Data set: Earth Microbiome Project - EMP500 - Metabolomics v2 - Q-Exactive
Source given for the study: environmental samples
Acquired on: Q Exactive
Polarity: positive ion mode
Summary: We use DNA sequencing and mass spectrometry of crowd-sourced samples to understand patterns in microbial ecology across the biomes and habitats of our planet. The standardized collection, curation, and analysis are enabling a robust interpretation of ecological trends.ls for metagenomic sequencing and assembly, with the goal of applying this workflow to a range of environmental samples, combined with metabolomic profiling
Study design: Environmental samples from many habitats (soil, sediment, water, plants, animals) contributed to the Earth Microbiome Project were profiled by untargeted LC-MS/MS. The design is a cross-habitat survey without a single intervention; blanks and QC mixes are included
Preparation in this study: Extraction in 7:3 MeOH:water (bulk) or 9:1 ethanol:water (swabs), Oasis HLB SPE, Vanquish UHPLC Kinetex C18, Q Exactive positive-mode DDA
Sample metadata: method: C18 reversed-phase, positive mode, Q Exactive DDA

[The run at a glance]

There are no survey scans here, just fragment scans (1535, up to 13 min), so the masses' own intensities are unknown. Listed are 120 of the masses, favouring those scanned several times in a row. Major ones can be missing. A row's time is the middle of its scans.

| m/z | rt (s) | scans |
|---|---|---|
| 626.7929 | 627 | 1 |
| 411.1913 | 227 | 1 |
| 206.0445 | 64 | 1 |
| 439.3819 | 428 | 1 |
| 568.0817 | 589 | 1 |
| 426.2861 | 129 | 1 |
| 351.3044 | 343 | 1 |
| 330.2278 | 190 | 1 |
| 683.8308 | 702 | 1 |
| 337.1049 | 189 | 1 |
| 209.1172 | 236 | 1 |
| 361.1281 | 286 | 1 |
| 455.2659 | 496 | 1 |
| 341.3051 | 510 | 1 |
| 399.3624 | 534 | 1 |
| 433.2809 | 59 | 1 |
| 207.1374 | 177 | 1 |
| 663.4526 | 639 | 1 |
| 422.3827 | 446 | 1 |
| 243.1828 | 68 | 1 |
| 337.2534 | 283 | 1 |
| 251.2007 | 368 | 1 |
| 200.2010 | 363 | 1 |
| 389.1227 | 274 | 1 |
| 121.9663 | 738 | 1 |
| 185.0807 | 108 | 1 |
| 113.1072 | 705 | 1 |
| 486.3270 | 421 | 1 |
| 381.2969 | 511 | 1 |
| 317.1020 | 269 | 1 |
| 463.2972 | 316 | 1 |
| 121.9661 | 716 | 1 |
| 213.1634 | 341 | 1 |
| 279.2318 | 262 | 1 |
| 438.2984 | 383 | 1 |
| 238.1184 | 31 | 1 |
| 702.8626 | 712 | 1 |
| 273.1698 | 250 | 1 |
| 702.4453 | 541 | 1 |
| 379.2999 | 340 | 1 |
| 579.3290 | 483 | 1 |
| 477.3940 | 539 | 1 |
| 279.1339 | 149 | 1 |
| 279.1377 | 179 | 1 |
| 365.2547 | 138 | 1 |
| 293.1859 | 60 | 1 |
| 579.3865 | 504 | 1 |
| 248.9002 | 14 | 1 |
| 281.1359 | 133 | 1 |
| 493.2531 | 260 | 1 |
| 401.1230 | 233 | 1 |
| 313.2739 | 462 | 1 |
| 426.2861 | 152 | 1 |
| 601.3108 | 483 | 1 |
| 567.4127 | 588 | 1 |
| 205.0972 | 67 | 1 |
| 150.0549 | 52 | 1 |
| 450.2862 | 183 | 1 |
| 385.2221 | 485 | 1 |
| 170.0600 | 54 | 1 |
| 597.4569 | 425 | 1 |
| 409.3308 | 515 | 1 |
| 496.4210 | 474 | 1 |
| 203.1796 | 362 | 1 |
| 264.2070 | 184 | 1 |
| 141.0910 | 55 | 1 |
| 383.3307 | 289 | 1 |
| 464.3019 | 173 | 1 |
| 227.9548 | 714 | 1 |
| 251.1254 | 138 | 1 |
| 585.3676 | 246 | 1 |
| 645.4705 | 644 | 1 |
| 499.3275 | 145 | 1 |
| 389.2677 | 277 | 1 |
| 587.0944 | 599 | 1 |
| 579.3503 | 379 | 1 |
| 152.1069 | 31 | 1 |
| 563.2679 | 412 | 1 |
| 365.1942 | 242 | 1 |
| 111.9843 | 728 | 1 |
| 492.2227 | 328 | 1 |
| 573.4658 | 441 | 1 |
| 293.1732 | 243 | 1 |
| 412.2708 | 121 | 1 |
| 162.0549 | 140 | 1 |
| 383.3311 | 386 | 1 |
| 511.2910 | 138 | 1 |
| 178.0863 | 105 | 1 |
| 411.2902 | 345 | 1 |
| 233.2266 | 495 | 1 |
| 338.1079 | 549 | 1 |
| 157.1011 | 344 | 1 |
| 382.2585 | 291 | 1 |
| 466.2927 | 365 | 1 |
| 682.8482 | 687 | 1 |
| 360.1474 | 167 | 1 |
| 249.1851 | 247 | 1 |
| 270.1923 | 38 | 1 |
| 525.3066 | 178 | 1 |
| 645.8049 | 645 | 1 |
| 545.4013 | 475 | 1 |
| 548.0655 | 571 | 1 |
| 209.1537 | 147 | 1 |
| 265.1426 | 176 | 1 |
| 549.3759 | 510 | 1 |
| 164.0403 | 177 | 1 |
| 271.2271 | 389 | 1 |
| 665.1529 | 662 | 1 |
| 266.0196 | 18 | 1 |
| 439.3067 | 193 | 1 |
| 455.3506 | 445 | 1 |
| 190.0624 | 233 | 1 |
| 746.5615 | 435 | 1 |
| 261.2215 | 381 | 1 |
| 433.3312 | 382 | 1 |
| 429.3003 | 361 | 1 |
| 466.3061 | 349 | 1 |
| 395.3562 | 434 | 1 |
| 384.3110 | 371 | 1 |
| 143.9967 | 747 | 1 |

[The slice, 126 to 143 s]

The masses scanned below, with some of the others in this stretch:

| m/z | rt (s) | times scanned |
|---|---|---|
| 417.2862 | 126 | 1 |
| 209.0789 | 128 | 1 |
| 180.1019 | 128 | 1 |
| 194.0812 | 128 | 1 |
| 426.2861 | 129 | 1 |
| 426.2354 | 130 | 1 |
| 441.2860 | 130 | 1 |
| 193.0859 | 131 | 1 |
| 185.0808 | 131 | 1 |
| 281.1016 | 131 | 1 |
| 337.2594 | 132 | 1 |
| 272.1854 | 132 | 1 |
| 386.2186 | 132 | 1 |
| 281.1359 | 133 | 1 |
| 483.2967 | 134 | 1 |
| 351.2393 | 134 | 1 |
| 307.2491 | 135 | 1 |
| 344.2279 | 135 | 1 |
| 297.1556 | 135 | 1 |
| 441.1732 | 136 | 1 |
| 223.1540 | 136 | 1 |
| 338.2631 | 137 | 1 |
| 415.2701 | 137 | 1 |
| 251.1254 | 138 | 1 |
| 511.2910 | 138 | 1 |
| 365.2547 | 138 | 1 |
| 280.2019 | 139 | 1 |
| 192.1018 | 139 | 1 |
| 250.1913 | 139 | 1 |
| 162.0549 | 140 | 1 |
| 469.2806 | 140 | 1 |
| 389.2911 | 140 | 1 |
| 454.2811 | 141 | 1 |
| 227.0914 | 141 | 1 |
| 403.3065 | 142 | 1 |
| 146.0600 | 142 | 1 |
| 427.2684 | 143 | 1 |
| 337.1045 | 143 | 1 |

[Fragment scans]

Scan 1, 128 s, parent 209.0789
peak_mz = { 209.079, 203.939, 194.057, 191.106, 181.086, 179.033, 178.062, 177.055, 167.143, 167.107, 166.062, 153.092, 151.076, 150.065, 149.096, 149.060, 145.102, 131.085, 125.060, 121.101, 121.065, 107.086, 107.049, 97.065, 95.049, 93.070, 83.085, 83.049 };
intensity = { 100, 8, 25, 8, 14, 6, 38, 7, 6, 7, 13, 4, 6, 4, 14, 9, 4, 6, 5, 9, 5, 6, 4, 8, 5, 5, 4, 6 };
Fragments with one fitting formula: 131.085 C10H11+, 125.060 C7H9O2+, 121.101 C9H13+, 107.086 C8H11+, 97.065 C6H9O+, 95.049 C6H7O+, 93.070 C7H9+, 83.085 C6H11+, 83.049 C5H7O+.

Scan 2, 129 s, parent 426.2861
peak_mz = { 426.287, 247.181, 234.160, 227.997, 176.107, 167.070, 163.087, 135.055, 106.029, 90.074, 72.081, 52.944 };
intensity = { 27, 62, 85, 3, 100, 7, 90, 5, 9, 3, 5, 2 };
Ion C24H36N5O2+, likely [M+H]+ of C24H35N5O2; structure open. (p = 0.96).
Assigned peaks: m/z 72.081 C4H10N+; m/z 106.029 C6H4NO+; m/z 135.055 C7H7N2O+; m/z 163.087 C9H11N2O+; m/z 176.107 C11H14NO+; m/z 234.160 C13H20N3O+ loss of C11H16N2O; m/z 247.181 C15H23N2O+ loss of C9H13N3O; m/z 426.287 precursor
Possible structures for C24H35N5O2 [M+H]+ (probability): O=C(Cc1ccccc1)NCCCNCCCCNCCCNC(=O)c1ccccn1 (in silico): 11%; none of these: 89%

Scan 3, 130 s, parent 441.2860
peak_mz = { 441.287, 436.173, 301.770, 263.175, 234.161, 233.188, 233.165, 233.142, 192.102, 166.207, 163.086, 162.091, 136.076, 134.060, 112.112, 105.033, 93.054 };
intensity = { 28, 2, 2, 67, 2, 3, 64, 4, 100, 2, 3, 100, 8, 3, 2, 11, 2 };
Ion C25H37N4O3+, likely [M+H]+ of C25H36N4O3; structure open. (p = 0.92).
Assigned peaks: m/z 105.033 C7H5O+; m/z 136.076 C8H10NO+; m/z 162.091 C10H12NO+; m/z 192.102 C11H14NO2+; m/z 233.165 C14H21N2O+; m/z 263.175 C15H23N2O2+ loss of C10H14N2O; m/z 441.287 precursor
Possible structures for C25H36N4O3 [M+H]+ (probability): O=C(Cc1ccc(O)cc1)NCCCNCCCCNCCCNC(=O)c1ccccc1 (in silico): 11%; none of these: 89%

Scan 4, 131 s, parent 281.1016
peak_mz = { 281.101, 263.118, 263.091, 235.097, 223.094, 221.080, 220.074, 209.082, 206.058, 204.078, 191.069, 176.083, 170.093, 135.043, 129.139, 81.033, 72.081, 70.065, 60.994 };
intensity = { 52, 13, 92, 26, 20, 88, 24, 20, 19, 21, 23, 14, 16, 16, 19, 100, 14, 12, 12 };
Neutral losses: H2O to 263.091, CH2O2 to 235.097, C2H4O2 to 221.080, C6H10O4 to 135.043. Fragments with one fitting formula: 129.139 C7H17N2+, 81.033 C5H5O+, 72.081 C4H10N+, 70.065 C4H8N+.

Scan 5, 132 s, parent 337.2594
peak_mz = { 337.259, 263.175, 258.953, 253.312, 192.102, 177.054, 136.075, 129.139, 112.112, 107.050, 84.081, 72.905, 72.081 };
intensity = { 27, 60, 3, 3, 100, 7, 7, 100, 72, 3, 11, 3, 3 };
Ion C18H33N4O2+, likely [M+H]+ of C18H32N4O2; structure open. (p = 0.97).
Assigned peaks: m/z 84.081 C5H10N+; m/z 112.112 C7H14N+; m/z 129.139 C7H17N2+; m/z 136.075 C8H10NO+; m/z 192.102 C11H14NO2+ loss of C7H19N3; m/z 263.175 C15H23N2O2+ loss of C3H10N2; m/z 337.259 precursor
Possible structures for C18H32N4O2 [M+H]+ (probability): NCCCNCCCCNCCCNC(=O)Cc1ccc(O)cc1: 21%; NCCCNCCCCNCCCNC(=O)Cc1ccccc1O: 11%; NCCCNCCCCNCCCNC(=O)Cc1cccc(O)c1: 7%; none of these: 61%

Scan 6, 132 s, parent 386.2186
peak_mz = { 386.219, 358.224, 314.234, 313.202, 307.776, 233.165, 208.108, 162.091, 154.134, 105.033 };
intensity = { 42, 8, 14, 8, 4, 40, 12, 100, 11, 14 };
Ion C20H28N5O3+, likely [M+H]+ of C20H27N5O3; structure open. (p = 0.81).
Assigned peaks: m/z 105.033 C7H5O+; m/z 154.134 C8H16N3+; m/z 162.091 C10H12NO+; m/z 208.108 C10H14N3O2+ loss of C10H14N2O; m/z 233.165 C14H21N2O+ loss of C6H7N3O2; m/z 313.202 C18H25N4O+ loss of C2H3NO2; m/z 314.234 C18H28N5+ loss of C2O3; m/z 358.224 C19H28N5O2+ loss of CO; m/z 386.219 precursor

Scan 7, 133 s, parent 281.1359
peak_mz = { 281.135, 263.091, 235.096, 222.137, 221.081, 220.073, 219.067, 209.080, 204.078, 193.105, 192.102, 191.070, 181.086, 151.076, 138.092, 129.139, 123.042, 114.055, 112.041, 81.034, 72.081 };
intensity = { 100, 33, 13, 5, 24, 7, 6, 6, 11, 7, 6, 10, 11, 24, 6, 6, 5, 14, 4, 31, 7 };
The ion is C13H22NaO5+. This ion alone may not settle the call.

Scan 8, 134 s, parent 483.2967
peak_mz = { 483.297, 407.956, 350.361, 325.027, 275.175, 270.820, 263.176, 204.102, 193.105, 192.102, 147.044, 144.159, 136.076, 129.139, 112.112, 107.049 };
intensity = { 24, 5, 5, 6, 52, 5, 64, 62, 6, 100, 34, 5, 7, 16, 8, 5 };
Candidate ion formulas, none certain: C27H39N4O4+, score 0.33. Fragments with one fitting formula: 136.076 C8H10NO+, 129.139 C7H17N2+, 112.112 C7H14N+.

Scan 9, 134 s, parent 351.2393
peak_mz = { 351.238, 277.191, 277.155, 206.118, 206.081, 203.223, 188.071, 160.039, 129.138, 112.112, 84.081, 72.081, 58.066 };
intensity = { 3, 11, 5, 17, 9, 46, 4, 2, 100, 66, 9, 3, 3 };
Ion C18H31N4O3+, likely [M+H]+ of C18H30N4O3; structure open. (p = 0.95).
Assigned peaks: m/z 84.081 C5H10N+; m/z 112.112 C7H14N+; m/z 129.138 C7H17N2+; m/z 188.071 C11H10NO2+; m/z 203.223 C10H27N4+ loss of C8H4O3; m/z 206.081 C11H12NO3+ loss of C7H19N3; m/z 206.118 C12H16NO2+ loss of C6H15N3O; m/z 277.155 C15H21N2O3+ loss of C3H10N2; m/z 277.191 C16H25N2O2+ loss of C2H6N2O; m/z 351.238 precursor
Possible structures for C18H30N4O3 [M+H]+ (probability): NCCCNCCCCNCCCNC(=O)c1ccccc1C(=O)O (in silico): 21%; none of these: 79%

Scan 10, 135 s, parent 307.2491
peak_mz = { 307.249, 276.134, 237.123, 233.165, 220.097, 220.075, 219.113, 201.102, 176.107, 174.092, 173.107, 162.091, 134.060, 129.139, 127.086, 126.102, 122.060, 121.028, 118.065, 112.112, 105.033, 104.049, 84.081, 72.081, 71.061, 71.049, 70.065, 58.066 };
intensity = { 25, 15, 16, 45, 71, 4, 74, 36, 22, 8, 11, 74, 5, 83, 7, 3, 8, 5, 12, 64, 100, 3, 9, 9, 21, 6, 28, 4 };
Ion C17H31N4O+, likely [M+H]+ of C17H30N4O; structure open. (p = 0.86).
Assigned peaks: m/z 58.066 C3H8N+; m/z 70.065 C4H8N+; m/z 71.049 C4H7O+; m/z 71.061 C3H7N2+; m/z 72.081 C4H10N+; m/z 84.081 C5H10N+; m/z 105.033 C7H5O+; m/z 112.112 C7H14N+ loss of C10H17N3O; m/z 118.065 C8H8N+ loss of C9H23N3O; m/z 122.060 C7H8NO+ loss of C10H23N3; m/z 127.086 C6H11N2O+ loss of C11H20N2; m/z 129.139 C7H17N2+ loss of C10H14N2O; m/z 134.060 C8H8NO+ loss of C9H23N3; m/z 162.091 C10H12NO+ loss of C7H19N3; m/z 176.107 C11H14NO+ loss of C6H17N3; m/z 233.165 C14H21N2O+ loss of C3H10N2; m/z 307.249 precursor
Possible structures for C17H30N4O [M+H]+ (probability): N-[3-[4-(3-aminopropylamino)butylamino]propyl]benzamide, NCCCNCCCCNCCCNC(=O)c1ccccc1 (in silico): 21%; none of these: 79%

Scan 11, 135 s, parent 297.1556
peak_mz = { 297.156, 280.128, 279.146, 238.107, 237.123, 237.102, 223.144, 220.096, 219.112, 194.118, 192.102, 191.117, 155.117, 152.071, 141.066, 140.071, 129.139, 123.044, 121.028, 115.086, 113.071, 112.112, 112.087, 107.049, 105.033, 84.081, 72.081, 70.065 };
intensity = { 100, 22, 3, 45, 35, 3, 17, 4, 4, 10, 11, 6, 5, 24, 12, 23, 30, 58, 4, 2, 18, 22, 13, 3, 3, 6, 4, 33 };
Ion C13H21N4O4+, likely [M+H]+ of C13H20N4O4; structure open. (p = 0.76). Likely class: Carboxylic acids and derivatives.
Assigned peaks: m/z 70.065 C4H8N+; m/z 72.081 C4H10N+; m/z 84.081 C5H10N+; m/z 105.033 C7H5O+ loss of C6H16N4O3; m/z 107.049 C7H7O+ loss of C6H14N4O3; m/z 112.087 C5H10N3+ loss of C8H11NO4; m/z 112.112 C7H14N+ loss of C6H7N3O4; m/z 113.071 C5H9N2O+ loss of C8H12N2O3; m/z 121.028 C7H5O2+ loss of C6H16N4O2; m/z 123.044 C7H7O2+ loss of C6H14N4O2; m/z 129.139 C7H17N2+ loss of C6H4N2O4; m/z 140.071 C7H10NO2+ loss of C6H11N3O2; m/z 141.066 C6H9N2O2+ loss of C7H12N2O2; m/z 152.071 C8H10NO2+ loss of C5H11N3O2; m/z 155.117 C8H15N2O+ loss of C5H6N2O3; m/z 191.117 C11H15N2O+ loss of C2H6N2O3; m/z 192.102 C11H14NO2+ loss of C2H7N3O2; m/z 194.118 C11H16NO2+ loss of C2H5N3O2; m/z 219.112 C12H15N2O2+ loss of CH6N2O2; m/z 220.096 C12H14NO3+ loss of CH7N3O; m/z 223.144 C12H19N2O2+ loss of CH2N2O2; m/z 237.123 C12H17N2O3+ loss of CH4N2O; m/z 238.107 C12H16NO4+ loss of CH5N3; m/z 279.146 C13H19N4O3+ loss of H2O; m/z 280.128 C13H18N3O4+ loss of NH3; m/z 297.156 precursor

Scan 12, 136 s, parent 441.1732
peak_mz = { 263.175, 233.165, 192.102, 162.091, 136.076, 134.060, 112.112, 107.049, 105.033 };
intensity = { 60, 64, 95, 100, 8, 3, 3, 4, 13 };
Fragments with one fitting formula: 136.076 C8H10NO+.

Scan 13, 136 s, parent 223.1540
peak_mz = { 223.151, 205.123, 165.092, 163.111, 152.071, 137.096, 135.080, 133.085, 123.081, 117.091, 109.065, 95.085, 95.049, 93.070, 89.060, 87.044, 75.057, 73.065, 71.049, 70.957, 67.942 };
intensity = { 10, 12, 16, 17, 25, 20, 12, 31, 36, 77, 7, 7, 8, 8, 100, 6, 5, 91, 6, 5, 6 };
Likely 3,6,9,12-Tetraoxatetradecan-1-ol, CCOCCOCCOCCOCCO (C10H22O5, [M+H]+). (p = 0.72). Likely class: Organooxygen compounds.
Assigned peaks: m/z 71.049 C4H7O+; m/z 73.065 C4H9O+ loss of C6H14O4; m/z 87.044 C4H7O2+; m/z 89.060 C4H9O2+ loss of C6H14O3; m/z 93.070 C7H9+; m/z 95.049 C6H7O+; m/z 95.085 C7H11+; m/z 109.065 C7H9O+; m/z 117.091 C6H13O2+ loss of C4H10O3; m/z 123.081 C8H11O+; m/z 133.085 C6H13O3+ loss of C4H10O2; m/z 135.080 C9H11O+; m/z 137.096 C9H13O+
Possible structures for C10H22O5 [M+H]+ (probability): 3,6,9,12-Tetraoxatetradecan-1-ol, CCOCCOCCOCCOCCO: 72%; none of these: 28%

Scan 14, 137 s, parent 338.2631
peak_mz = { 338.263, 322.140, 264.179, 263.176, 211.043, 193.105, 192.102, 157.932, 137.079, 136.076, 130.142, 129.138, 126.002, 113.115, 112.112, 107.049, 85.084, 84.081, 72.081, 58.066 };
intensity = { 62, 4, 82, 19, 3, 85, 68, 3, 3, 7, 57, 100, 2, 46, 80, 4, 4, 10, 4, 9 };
The ion is C18H33N4O2+. What was isolated is the M+1 isotope of that ion.

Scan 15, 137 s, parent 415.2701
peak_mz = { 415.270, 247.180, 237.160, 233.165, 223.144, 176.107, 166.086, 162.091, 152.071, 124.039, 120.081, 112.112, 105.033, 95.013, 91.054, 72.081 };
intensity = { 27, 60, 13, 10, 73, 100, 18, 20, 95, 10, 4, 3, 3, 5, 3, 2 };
Best ion formula, uncertain: C23H35N4O3+. (p = 0.65).
Assigned peaks: m/z 95.013 C5H3O2+; m/z 120.081 C8H10N+; m/z 124.039 C6H6NO2+; m/z 152.071 C8H10NO2+; m/z 162.091 C10H12NO+; m/z 166.086 C9H12NO2+; m/z 176.107 C11H14NO+; m/z 223.144 C12H19N2O2+ loss of C11H16N2O; m/z 233.165 C14H21N2O+ loss of C9H14N2O2; m/z 237.160 C13H21N2O2+ loss of C10H14N2O; m/z 247.180 C15H23N2O+ loss of C8H12N2O2; m/z 415.270 precursor

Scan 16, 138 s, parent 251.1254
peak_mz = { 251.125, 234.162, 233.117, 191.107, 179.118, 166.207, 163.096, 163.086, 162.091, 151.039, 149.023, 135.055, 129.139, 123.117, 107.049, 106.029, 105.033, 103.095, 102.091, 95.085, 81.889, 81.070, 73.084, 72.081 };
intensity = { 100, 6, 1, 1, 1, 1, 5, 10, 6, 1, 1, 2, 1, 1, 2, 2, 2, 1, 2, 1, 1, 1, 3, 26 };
Best ion formula, uncertain: C12H20NaO4+. This scan alone may not settle the call.

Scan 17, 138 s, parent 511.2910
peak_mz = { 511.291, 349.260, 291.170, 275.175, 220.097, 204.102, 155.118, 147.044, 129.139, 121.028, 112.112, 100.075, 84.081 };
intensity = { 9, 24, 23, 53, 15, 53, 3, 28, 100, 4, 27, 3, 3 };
Ion C28H39N4O5+, likely [M+H]+ of C28H38N4O5; structure open. (p = 0.98). Likely class: Cinnamic acids and derivatives.
Assigned peaks: m/z 112.112 C7H14N+; m/z 129.139 C7H17N2+; m/z 147.044 C9H7O2+; m/z 204.102 C12H14NO2+; m/z 220.097 C12H14NO3+; m/z 275.175 C16H23N2O2+; m/z 291.170 C16H23N2O3+; m/z 349.260 C19H33N4O2+ loss of C9H6O3; m/z 511.291 precursor
Possible structures for C28H38N4O5 [M+H]+ (probability): NCCCNCCCCNCCCN(C(=O)C=Cc1ccc(O)cc1)C(=O)C=Cc1ccc(O)c(O)c1: 27%; O=C(C=Cc1ccc(O)cc1)NCCCNCCCCNCCCNC(=O)C=Cc1ccc(O)c(O)c1 (in silico): 7%; none of these: 66%

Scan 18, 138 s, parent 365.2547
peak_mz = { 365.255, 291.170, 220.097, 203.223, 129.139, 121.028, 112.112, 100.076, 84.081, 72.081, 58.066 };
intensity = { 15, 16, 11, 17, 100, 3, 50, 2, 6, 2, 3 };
Ion C19H33N4O3+, likely [M+H]+ of C19H32N4O3; structure open. (p = 0.76).
Assigned peaks: m/z 84.081 C5H10N+; m/z 112.112 C7H14N+; m/z 129.139 C7H17N2+; m/z 203.223 C10H27N4+ loss of C9H6O3; m/z 220.097 C12H14NO3+ loss of C7H19N3; m/z 291.170 C16H23N2O3+ loss of C3H10N2; m/z 365.255 precursor

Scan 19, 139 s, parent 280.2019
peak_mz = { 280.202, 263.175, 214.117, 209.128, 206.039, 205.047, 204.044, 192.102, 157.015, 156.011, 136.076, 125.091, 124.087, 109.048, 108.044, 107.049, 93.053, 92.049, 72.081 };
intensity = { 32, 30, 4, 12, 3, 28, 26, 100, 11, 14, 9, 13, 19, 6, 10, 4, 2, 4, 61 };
Ion C15H26N3O2+, likely [M+H]+ of C15H25N3O2; structure open. (p = 0.96).
Assigned peaks: m/z 72.081 C4H10N+; m/z 92.049 C6H6N+ loss of C9H20N2O2; m/z 107.049 C7H7O+ loss of C8H19N3O; m/z 108.044 C6H6NO+ loss of C9H20N2O; m/z 124.087 C6H10N3+ loss of C9H16O2; m/z 136.076 C8H10NO+ loss of C7H16N2O; m/z 192.102 C11H14NO2+ loss of C4H12N2; m/z 209.128 C11H17N2O2+ loss of C4H9N; m/z 263.175 C15H23N2O2+ loss of NH3; m/z 280.202 precursor
Possible structures for C15H25N3O2 [M+H]+ (probability): NCCCCNCCCNC(=O)COc1ccccc1 (in silico): 9%; NCCCCNCCCNC(=O)Cc1ccc(O)cc1 (in silico): 3%; none of these: 88%

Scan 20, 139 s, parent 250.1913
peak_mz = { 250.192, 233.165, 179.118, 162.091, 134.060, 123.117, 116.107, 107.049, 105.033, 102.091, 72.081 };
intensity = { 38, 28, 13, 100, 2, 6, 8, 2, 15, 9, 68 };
Ion C14H24N3O+, likely [M+H]+ of C14H23N3O; structure open. (p = 0.98).
Assigned peaks: m/z 72.081 C4H10N+ loss of C10H14N2O; m/z 102.091 C5H12NO+ loss of C9H12N2; m/z 105.033 C7H5O+ loss of C7H19N3; m/z 116.107 C6H14NO+ loss of C8H10N2; m/z 123.117 C9H15+ loss of C5H9N3O; m/z 162.091 C10H12NO+ loss of C4H12N2; m/z 179.118 C10H15N2O+ loss of C4H9N; m/z 233.165 C14H21N2O+ loss of NH3; m/z 250.192 precursor
Possible structures for C14H23N3O [M+H]+ (probability): N-[3-(4-aminobutylamino)propyl]benzamide, NCCCCNCCCNC(=O)c1ccccc1 (in silico): 17%; N-[4-(3-aminopropylamino)butyl]benzamide, NCCCNCCCCNC(=O)c1ccccc1: 3%; none of these: 80%

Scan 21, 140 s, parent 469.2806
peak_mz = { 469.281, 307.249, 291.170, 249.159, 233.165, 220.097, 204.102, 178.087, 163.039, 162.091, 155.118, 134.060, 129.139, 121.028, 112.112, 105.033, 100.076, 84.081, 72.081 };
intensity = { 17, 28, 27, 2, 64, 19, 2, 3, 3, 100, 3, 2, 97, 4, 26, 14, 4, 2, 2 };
Ion C26H37N4O4+, likely [M+H]+ of C26H36N4O4; structure open. (p = 0.91). Likely class: Benzene and substituted derivatives.
Assigned peaks: m/z 100.076 C5H10NO+; m/z 105.033 C7H5O+; m/z 112.112 C7H14N+; m/z 129.139 C7H17N2+; m/z 162.091 C10H12NO+; m/z 220.097 C12H14NO3+; m/z 233.165 C14H21N2O+; m/z 291.170 C16H23N2O3+ loss of C10H14N2O; m/z 307.249 C17H31N4O+ loss of C9H6O3; m/z 469.281 precursor

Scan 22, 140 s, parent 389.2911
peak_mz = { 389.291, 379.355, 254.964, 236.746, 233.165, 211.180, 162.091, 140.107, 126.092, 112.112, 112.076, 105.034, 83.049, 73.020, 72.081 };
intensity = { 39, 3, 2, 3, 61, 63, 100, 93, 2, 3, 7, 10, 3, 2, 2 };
Candidate ion formulas, none certain: C22H37N4O2+, score 0.79. If right, neutral C22H36N4O2, [M+H]+. If C22H37N4O2+: assigned ions: 233.165 C14H21N2O+, 211.180 C12H23N2O+, 162.091 C10H12NO+, 140.107 C8H14NO+, 112.076 C6H10NO+, 105.034 C7H5O+.

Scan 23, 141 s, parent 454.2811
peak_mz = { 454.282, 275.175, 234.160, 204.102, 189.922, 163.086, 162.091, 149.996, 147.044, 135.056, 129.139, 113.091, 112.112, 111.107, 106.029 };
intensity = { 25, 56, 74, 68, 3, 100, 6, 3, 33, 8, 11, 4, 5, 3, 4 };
Candidate ion formulas, none certain: C25H36N5O3+, score 0.79. If right, neutral C25H35N5O3, [M+H]+. If C25H36N5O3+: fragment formulas: 275.175 C16H23N2O2+, 234.160 C13H20N3O+, 204.102 C12H14NO2+, 163.086 C9H11N2O+, 162.091 C10H12NO+, 147.044 C9H7O2+, 135.056 C7H7N2O+, 129.139 C7H17N2+, 112.112 C7H14N+.

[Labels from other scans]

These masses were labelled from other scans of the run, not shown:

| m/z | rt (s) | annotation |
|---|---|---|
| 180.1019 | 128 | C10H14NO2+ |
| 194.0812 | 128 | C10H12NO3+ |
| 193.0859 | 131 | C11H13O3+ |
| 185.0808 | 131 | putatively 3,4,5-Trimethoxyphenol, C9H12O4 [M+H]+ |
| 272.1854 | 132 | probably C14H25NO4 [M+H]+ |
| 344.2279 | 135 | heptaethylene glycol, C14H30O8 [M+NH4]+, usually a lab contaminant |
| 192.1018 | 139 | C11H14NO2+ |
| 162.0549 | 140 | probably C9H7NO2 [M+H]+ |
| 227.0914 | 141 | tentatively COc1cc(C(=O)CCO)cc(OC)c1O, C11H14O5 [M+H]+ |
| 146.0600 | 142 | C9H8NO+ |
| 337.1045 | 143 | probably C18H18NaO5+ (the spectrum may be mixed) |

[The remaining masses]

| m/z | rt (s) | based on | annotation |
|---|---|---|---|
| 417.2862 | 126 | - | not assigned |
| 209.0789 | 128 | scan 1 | not assigned |
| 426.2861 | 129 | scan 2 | probably C24H35N5O2 [M+H]+ |
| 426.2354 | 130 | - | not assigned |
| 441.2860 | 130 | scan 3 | probably C25H36N4O3 [M+H]+ |
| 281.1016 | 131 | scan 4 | not assigned |
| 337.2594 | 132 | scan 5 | probably C18H32N4O2 [M+H]+ |
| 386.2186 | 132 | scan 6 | probably C20H27N5O3 [M+H]+ |
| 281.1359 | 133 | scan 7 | probably C13H22NaO5+ |
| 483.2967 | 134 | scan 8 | not assigned |
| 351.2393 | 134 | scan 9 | probably C18H30N4O3 [M+H]+ |
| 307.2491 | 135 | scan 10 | probably C17H30N4O [M+H]+ |
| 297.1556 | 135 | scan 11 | probably C13H20N4O4 [M+H]+ |
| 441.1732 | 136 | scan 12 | not assigned |
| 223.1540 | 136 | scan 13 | likely 3,6,9,12-Tetraoxatetradecan-1-ol, C10H22O5 [M+H]+, usually a lab contaminant |
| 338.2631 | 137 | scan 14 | perhaps an isotope peak of C18H33N4O2+ |
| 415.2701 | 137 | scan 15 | tentatively C23H35N4O3+ |
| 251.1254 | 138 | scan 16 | tentatively C12H20NaO4+ |
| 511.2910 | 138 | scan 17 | probably C28H38N4O5 [M+H]+ |
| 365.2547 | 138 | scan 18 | probably C19H32N4O3 [M+H]+ |
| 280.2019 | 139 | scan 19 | probably C15H25N3O2 [M+H]+ |
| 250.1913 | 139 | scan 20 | probably C14H23N3O [M+H]+ |
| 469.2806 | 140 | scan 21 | probably C26H36N4O4 [M+H]+ |
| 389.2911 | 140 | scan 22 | not assigned |
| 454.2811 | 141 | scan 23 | not assigned |
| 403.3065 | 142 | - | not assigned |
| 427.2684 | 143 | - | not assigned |